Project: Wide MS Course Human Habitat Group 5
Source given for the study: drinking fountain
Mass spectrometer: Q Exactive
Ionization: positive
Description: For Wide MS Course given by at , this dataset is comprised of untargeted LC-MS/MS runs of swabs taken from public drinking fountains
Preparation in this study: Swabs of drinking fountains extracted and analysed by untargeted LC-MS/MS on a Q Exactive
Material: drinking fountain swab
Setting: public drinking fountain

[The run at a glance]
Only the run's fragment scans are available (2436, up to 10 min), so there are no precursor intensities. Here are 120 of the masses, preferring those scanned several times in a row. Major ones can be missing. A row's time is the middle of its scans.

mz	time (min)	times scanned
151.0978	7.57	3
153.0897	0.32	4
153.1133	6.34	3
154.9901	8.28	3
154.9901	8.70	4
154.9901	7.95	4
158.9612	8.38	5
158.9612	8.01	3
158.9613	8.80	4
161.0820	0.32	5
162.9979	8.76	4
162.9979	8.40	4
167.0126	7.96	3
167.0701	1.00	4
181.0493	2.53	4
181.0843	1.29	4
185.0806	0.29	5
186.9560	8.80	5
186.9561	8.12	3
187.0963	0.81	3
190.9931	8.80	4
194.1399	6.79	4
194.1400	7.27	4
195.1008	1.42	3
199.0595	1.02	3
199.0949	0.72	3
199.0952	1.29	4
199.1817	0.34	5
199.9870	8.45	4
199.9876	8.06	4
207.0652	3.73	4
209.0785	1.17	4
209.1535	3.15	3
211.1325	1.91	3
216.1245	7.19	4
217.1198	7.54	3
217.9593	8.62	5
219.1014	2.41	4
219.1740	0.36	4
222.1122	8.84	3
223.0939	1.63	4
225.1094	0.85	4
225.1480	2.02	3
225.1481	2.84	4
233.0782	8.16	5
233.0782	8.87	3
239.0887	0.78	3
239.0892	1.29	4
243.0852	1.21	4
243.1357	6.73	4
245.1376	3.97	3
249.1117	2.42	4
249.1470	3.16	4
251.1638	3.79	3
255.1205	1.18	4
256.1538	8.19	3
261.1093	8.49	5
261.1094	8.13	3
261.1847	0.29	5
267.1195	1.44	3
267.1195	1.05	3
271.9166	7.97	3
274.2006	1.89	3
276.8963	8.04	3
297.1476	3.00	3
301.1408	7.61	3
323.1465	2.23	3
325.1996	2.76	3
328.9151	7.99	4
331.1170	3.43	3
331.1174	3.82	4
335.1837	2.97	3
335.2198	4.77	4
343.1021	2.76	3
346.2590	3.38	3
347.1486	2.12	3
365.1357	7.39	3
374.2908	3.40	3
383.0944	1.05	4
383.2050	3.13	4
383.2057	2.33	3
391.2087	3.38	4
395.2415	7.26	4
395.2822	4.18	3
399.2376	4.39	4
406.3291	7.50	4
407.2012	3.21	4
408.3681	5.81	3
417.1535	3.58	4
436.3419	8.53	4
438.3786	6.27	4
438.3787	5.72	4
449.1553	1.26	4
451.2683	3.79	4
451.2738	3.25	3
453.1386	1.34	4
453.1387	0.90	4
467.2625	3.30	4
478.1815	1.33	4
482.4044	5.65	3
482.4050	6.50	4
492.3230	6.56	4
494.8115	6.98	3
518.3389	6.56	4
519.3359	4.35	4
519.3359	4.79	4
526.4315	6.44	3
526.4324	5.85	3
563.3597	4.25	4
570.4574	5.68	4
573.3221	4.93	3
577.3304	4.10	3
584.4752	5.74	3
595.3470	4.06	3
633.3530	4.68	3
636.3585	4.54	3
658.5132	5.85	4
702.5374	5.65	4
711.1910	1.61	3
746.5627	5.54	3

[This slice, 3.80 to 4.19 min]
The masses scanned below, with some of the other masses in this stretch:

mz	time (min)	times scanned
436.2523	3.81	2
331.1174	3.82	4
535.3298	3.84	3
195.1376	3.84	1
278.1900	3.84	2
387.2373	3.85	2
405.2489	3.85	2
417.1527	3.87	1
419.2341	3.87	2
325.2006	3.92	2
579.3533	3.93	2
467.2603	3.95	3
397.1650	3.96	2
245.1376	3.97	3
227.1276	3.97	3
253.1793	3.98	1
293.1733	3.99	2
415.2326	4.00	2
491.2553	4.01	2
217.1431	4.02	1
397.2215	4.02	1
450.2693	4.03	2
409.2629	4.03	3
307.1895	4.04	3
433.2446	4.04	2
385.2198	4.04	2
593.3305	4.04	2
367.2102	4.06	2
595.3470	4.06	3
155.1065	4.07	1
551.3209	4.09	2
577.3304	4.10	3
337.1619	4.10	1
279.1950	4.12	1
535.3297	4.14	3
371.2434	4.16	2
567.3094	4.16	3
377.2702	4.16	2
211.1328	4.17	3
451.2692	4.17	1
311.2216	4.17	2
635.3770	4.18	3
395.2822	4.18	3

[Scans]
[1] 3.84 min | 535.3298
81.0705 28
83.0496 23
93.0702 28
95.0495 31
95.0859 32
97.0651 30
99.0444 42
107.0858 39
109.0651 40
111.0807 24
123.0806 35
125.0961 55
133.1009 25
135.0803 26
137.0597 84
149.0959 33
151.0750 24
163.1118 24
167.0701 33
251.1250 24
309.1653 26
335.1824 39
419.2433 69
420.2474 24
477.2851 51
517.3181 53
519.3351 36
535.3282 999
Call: Low-mass fragments fit 111.0807 C7H11O+, 109.0651 C7H9O+, 107.0858 C8H11+, 99.0444 C5H7O2+, 97.0651 C6H9O+, 95.0859 C7H11+, 95.0495 C6H7O+, 93.0702 C7H9+, 83.0496 C5H7O+, 81.0705 C6H9+.

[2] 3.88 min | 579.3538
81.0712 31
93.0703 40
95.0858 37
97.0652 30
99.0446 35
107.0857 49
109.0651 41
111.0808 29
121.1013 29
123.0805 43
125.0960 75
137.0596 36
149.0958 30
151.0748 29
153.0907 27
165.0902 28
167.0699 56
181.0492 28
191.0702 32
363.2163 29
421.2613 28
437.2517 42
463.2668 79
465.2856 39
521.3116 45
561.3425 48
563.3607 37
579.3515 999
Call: Tentative composition C32H51O9+. This scan alone may not settle the call. Confidence 0.81.
Peak assignments: 579.3515 C32H51O9+ (precursor); 561.3425 C32H49O8+ loss of H2O; 521.3116 C29H45O8+ loss of C3H6O; 465.2856 C26H41O7+; 463.2668 C26H39O7+; 437.2517 C24H37O7+; 363.2163 C21H31O5+; 191.0702 C11H11O3+; 181.0492 C9H9O4+; 167.0699 C9H11O3+; 165.0902 C10H13O2+; 151.0748 C9H11O2+; 137.0596 C8H9O2+; 111.0808 C7H11O+; 109.0651 C7H9O+; 107.0857 C8H11+; 99.0446 C5H7O2+; 97.0652 C6H9O+; 95.0858 C7H11+; 93.0703 C7H9+

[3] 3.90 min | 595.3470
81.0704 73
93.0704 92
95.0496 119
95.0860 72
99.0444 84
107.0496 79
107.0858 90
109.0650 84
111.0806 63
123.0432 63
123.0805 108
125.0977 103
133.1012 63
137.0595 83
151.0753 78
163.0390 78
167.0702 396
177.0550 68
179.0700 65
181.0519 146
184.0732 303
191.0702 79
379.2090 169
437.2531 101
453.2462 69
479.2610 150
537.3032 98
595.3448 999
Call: Low-mass fragments fit 111.0806 C7H11O+, 109.0650 C7H9O+, 107.0858 C8H11+, 107.0496 C7H7O+, 99.0444 C5H7O2+, 95.0860 C7H11+, 95.0496 C6H7O+, 93.0704 C7H9+, 81.0704 C6H9+.

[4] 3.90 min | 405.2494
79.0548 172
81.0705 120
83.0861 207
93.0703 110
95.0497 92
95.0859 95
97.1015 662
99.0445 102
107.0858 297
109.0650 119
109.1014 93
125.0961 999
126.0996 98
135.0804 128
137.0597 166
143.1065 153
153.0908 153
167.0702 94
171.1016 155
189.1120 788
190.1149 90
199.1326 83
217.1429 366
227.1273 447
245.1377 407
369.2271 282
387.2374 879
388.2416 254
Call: Tentative composition C20H37O8+.
Peak assignments: 387.2374 C20H35O7+ loss of H2O; 369.2271 C20H33O6+ loss of 2 H2O; 245.1377 C12H21O5+; 227.1273 C12H19O4+; 217.1429 C11H21O4+; 199.1326 C11H19O3+; 189.1120 C9H17O4+; 171.1016 C9H15O3+; 167.0702 C9H11O3+; 143.1065 C8H15O2+; 137.0597 C8H9O2+; 109.1014 C8H13+; 109.0650 C7H9O+; 107.0858 C8H11+; 99.0445 C5H7O2+; 97.1015 C7H13+; 95.0859 C7H11+; 95.0497 C6H7O+; 93.0703 C7H9+; 83.0861 C6H11+; 81.0705 C6H9+; 79.0548 C6H7+

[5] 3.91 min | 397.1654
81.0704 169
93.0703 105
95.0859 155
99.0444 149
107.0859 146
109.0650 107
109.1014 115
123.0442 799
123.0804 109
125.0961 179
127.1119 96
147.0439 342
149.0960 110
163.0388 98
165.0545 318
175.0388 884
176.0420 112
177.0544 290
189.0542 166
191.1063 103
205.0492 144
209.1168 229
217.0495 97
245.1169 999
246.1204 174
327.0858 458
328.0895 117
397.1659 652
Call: Tentative composition C23H25O6+. Confidence 0.68.
Peak assignments: 397.1659 C23H25O6+ (precursor); 327.0858 C18H15O6+ loss of C5H10; 245.1169 C15H17O3+; 217.0495 C12H9O4+; 209.1168 C12H17O3+; 205.0492 C11H9O4+; 191.1063 C12H15O2+; 189.0542 C11H9O3+; 177.0544 C10H9O3+; 175.0388 C10H7O3+; 165.0545 C9H9O3+; 163.0388 C9H7O3+; 147.0439 C9H7O2+; 127.1119 C8H15O+; 123.0442 C7H7O2+; 109.1014 C8H13+; 109.0650 C7H9O+; 107.0859 C8H11+; 99.0444 C5H7O2+; 95.0859 C7H11+; 93.0703 C7H9+; 81.0704 C6H9+

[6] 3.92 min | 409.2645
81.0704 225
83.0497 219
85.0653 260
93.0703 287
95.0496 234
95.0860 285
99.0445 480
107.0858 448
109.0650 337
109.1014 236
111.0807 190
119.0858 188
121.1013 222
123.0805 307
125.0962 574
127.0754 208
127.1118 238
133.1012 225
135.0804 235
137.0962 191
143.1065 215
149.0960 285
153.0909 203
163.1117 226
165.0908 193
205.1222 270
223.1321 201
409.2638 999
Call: Low-mass fragments fit 137.0962 C9H13O+, 119.0858 C9H11+, 111.0807 C7H11O+, 109.1014 C8H13+, 109.0650 C7H9O+, 107.0858 C8H11+, 99.0445 C5H7O2+, 95.0860 C7H11+, 95.0496 C6H7O+, 93.0703 C7H9+, 85.0653 C5H9O+, 83.0497 C5H7O+, 81.0704 C6H9+.

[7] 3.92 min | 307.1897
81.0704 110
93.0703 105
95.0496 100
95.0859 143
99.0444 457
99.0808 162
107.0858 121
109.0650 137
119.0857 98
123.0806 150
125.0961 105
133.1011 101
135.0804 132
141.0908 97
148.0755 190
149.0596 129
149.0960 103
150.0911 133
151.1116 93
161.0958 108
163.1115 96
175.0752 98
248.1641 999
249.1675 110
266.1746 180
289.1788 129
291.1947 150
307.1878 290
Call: Tentative composition C18H27O4+. Confidence 0.52.
Peak assignments: 307.1878 C18H27O4+ (precursor); 289.1788 C18H25O3+ loss of H2O; 175.0752 C11H11O2+; 163.1115 C11H15O+; 161.0958 C11H13O+; 151.1116 C10H15O+; 149.0596 C9H9O2+; 141.0908 C8H13O2+; 119.0857 C9H11+; 109.0650 C7H9O+; 107.0858 C8H11+; 99.0808 C6H11O+; 99.0444 C5H7O2+; 95.0859 C7H11+; 95.0496 C6H7O+; 93.0703 C7H9+; 81.0704 C6H9+

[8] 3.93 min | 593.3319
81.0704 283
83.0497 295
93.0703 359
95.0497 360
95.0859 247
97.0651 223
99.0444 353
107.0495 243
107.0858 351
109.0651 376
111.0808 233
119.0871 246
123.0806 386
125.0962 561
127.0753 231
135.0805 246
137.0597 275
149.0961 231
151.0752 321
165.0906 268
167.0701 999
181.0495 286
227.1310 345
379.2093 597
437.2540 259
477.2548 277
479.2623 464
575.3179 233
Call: Tentative composition C32H49O10+. The call may need more than this one scan. Confidence 0.58.
Peak assignments: 479.2623 C26H39O8+; 437.2540 C24H37O7+; 181.0495 C9H9O4+; 167.0701 C9H11O3+; 165.0906 C10H13O2+; 151.0752 C9H11O2+; 137.0597 C8H9O2+; 127.0753 C7H11O2+; 111.0808 C7H11O+; 109.0651 C7H9O+; 107.0858 C8H11+; 107.0495 C7H7O+; 99.0444 C5H7O2+; 97.0651 C6H9O+; 95.0859 C7H11+; 95.0497 C6H7O+; 93.0703 C7H9+; 83.0497 C5H7O+; 81.0704 C6H9+

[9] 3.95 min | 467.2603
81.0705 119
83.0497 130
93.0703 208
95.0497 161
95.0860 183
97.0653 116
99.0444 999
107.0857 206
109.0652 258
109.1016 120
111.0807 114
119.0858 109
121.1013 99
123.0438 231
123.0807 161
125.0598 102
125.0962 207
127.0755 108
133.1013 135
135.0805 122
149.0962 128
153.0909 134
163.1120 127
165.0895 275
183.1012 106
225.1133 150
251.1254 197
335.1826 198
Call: Tentative formulas, best first: C23H40NaO8+, score 0.14. Low-mass fragments fit 163.1120 C11H15O+, 127.0755 C7H11O2+, 119.0858 C9H11+, 111.0807 C7H11O+, 109.1016 C8H13+, 109.0652 C7H9O+, 107.0857 C8H11+, 99.0444 C5H7O2+, 97.0653 C6H9O+, 95.0860 C7H11+, 95.0497 C6H7O+, 93.0703 C7H9+, 83.0497 C5H7O+, 81.0705 C6H9+.

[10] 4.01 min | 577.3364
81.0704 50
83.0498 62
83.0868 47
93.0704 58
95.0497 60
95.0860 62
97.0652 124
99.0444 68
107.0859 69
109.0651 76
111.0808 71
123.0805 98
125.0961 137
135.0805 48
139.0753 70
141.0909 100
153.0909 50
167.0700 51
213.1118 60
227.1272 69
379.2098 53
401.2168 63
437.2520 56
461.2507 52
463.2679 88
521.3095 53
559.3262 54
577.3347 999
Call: The ion is best explained as C32H49O9+.
Peak assignments: 577.3347 C32H49O9+ (precursor); 559.3262 C32H47O8+ loss of H2O; 521.3095 C29H45O8+ loss of C3H4O; 463.2679 C26H39O7+; 437.2520 C24H37O7+; 401.2168 C20H33O8+; 379.2098 C21H31O6+; 227.1272 C12H19O4+; 213.1118 C11H17O4+; 167.0700 C9H11O3+; 141.0909 C8H13O2+; 139.0753 C8H11O2+; 111.0808 C7H11O+; 109.0651 C7H9O+; 107.0859 C8H11+; 99.0444 C5H7O2+; 97.0652 C6H9O+; 95.0860 C7H11+; 95.0497 C6H7O+; 93.0704 C7H9+; 83.0498 C5H7O+; 81.0704 C6H9+

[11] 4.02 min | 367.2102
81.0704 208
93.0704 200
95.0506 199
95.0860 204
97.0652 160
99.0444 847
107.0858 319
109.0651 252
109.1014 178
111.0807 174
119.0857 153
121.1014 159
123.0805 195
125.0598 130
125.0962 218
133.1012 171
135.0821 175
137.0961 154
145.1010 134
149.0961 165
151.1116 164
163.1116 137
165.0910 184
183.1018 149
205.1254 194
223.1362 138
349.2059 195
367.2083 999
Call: Tentative formulas, best first: C20H31O6+, score 0.47. Low-mass fragments fit 145.1010 C11H13+, 125.0598 C7H9O2+, 119.0857 C9H11+, 111.0807 C7H11O+, 109.1014 C8H13+, 109.0651 C7H9O+, 107.0858 C8H11+, 99.0444 C5H7O2+, 97.0652 C6H9O+, 95.0860 C7H11+, 93.0704 C7H9+, 81.0704 C6H9+.

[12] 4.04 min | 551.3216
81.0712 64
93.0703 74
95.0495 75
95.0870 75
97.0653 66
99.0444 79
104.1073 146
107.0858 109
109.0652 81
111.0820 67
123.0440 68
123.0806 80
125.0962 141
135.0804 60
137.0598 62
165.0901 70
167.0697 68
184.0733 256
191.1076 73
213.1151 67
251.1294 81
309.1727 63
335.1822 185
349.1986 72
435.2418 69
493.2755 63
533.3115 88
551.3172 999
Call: Neutral losses: H2O to 533.3115. Low-mass fragments fit 109.0652 C7H9O+, 107.0858 C8H11+, 104.1073 C5H14NO+, 99.0444 C5H7O2+, 97.0653 C6H9O+, 95.0495 C6H7O+, 93.0703 C7H9+. Commonly read as 104.1073 (choline), though other structures fit.

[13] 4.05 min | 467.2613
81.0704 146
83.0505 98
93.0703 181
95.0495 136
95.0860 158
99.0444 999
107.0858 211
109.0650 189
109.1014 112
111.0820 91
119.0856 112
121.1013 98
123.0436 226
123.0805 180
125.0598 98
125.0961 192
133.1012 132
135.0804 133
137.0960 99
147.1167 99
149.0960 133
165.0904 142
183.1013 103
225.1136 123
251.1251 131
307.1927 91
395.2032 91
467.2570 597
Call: Low-mass fragments fit 147.1167 C11H15+, 125.0598 C7H9O2+, 119.0856 C9H11+, 109.1014 C8H13+, 109.0650 C7H9O+, 107.0858 C8H11+, 99.0444 C5H7O2+, 95.0860 C7H11+, 95.0495 C6H7O+, 93.0703 C7H9+, 81.0704 C6H9+.

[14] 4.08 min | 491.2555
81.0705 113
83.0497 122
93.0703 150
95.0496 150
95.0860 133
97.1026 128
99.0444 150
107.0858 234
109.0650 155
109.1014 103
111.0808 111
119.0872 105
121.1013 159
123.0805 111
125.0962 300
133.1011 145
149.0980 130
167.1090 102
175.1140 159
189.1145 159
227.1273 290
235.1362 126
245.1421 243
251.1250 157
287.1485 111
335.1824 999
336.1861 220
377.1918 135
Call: Low-mass fragments fit 111.0808 C7H11O+, 109.1014 C8H13+, 109.0650 C7H9O+, 107.0858 C8H11+, 99.0444 C5H7O2+, 95.0860 C7H11+, 95.0496 C6H7O+, 93.0703 C7H9+, 83.0497 C5H7O+, 81.0705 C6H9+.

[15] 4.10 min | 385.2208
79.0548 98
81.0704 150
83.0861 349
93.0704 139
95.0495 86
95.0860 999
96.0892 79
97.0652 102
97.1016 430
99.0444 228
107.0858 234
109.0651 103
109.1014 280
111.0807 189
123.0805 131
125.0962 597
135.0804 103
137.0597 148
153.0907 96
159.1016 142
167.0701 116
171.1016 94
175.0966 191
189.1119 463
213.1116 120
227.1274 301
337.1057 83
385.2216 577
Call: Tentative composition C20H33O7+. This ion alone may not settle the call. Confidence 0.80.
Peak assignments: 385.2216 C20H33O7+ (precursor); 227.1274 C12H19O4+; 213.1116 C11H17O4+; 189.1119 C9H17O4+; 175.0966 C8H15O4+; 171.1016 C9H15O3+; 167.0701 C9H11O3+; 159.1016 C8H15O3+; 137.0597 C8H9O2+; 111.0807 C7H11O+; 109.1014 C8H13+; 109.0651 C7H9O+; 107.0858 C8H11+; 99.0444 C5H7O2+; 97.1016 C7H13+; 97.0652 C6H9O+; 95.0860 C7H11+; 95.0495 C6H7O+; 93.0704 C7H9+; 83.0861 C6H11+; 81.0704 C6H9+; 79.0548 C6H7+

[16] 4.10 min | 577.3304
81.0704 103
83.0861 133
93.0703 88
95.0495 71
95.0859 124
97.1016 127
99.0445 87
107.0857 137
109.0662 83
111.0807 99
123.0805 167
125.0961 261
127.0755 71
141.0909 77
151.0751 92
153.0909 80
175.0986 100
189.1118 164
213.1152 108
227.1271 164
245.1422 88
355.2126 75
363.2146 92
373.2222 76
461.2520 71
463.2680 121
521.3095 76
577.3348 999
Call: Low-mass fragments fit 127.0755 C7H11O2+, 111.0807 C7H11O+, 107.0857 C8H11+, 99.0445 C5H7O2+, 97.1016 C7H13+, 95.0859 C7H11+, 95.0495 C6H7O+, 93.0703 C7H9+, 83.0861 C6H11+, 81.0704 C6H9+.

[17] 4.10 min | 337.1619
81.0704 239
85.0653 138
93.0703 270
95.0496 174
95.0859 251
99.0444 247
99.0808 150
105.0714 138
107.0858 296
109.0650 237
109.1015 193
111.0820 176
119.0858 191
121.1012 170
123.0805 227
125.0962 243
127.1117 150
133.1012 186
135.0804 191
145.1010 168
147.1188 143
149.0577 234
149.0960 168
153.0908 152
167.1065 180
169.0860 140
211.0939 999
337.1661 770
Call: Tentative formulas, best first: C16H26NaO6+, score 0.13. Low-mass fragments fit 145.1010 C11H13+, 119.0858 C9H11+, 109.1015 C8H13+, 109.0650 C7H9O+, 107.0858 C8H11+, 99.0808 C6H11O+, 99.0444 C5H7O2+, 95.0859 C7H11+, 95.0496 C6H7O+, 93.0703 C7H9+, 85.0653 C5H9O+, 81.0704 C6H9+.

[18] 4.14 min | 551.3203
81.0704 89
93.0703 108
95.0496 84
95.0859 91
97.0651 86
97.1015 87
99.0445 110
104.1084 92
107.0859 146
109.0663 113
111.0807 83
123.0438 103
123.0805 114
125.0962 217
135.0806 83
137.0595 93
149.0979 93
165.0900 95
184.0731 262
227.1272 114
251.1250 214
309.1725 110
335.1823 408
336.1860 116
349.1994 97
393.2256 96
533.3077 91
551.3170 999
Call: Low-mass fragments fit 111.0807 C7H11O+, 107.0859 C8H11+, 99.0445 C5H7O2+, 97.1015 C7H13+, 97.0651 C6H9O+, 95.0859 C7H11+, 95.0496 C6H7O+, 93.0703 C7H9+, 81.0704 C6H9+.

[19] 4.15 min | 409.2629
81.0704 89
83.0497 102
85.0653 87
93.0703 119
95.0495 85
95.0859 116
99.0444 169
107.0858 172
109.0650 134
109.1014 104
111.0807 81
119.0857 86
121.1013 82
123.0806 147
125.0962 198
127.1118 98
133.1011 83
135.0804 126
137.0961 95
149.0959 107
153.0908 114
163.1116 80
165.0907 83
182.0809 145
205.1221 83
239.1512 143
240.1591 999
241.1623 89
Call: Tentative formulas, best first: C21H37N4O2S+, score 0.12. Low-mass fragments fit 119.0857 C9H11+, 111.0807 C7H11O+, 109.1014 C8H13+, 109.0650 C7H9O+, 107.0858 C8H11+, 99.0444 C5H7O2+, 95.0859 C7H11+, 95.0495 C6H7O+, 93.0703 C7H9+, 85.0653 C5H9O+, 83.0497 C5H7O+, 81.0704 C6H9+.

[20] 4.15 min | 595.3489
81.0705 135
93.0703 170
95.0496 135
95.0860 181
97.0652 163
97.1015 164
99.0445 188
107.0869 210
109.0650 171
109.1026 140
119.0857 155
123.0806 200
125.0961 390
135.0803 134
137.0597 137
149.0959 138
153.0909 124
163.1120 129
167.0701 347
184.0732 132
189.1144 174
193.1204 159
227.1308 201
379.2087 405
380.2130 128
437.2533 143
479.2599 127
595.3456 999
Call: Low-mass fragments fit 163.1120 C11H15O+, 119.0857 C9H11+, 109.0650 C7H9O+, 99.0445 C5H7O2+, 97.1015 C7H13+, 97.0652 C6H9O+, 95.0860 C7H11+, 95.0496 C6H7O+, 93.0703 C7H9+, 81.0705 C6H9+.

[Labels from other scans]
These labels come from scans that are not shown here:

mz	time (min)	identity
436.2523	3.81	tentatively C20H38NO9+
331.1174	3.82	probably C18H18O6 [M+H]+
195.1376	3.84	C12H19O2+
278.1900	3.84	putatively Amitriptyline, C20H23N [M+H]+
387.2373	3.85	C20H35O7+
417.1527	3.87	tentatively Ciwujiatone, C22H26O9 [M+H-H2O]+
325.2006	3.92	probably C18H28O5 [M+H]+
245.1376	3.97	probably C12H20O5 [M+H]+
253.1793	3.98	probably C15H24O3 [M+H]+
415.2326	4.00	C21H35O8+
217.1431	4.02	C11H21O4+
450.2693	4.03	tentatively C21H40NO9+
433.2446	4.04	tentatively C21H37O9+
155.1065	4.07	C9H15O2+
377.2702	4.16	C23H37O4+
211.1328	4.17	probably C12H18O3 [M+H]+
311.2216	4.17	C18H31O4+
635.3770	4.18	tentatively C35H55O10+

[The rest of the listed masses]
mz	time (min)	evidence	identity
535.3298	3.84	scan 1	not assigned
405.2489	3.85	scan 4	tentatively C20H37O8+
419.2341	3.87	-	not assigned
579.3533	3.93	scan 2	tentatively C32H51O9+
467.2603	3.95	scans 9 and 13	not assigned
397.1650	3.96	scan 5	tentatively C23H25O6+
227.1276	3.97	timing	probably [M+H-H2O]+ of the molecule that gives 245.1376 (C12H20O5)
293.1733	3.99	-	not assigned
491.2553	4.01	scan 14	not assigned
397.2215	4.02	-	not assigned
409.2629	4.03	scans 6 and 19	not assigned
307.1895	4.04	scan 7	tentatively C18H27O4+
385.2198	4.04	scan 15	tentatively C20H33O7+
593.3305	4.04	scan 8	tentatively C32H49O10+
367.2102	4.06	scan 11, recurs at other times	not assigned (perhaps background, or a peak's tail)
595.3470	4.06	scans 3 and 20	not assigned
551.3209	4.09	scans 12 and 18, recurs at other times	not assigned (perhaps background, or a peak's tail)
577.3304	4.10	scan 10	C32H49O9+
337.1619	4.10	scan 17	not assigned
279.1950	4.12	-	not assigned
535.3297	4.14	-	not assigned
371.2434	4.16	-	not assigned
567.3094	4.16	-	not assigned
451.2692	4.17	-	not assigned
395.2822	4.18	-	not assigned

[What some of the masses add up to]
- At 3.97 min, 2 masses probably come from one molecule, C12H20O5: 245.1376 [M+H]+ and 227.1276 [M+H-H2O]+.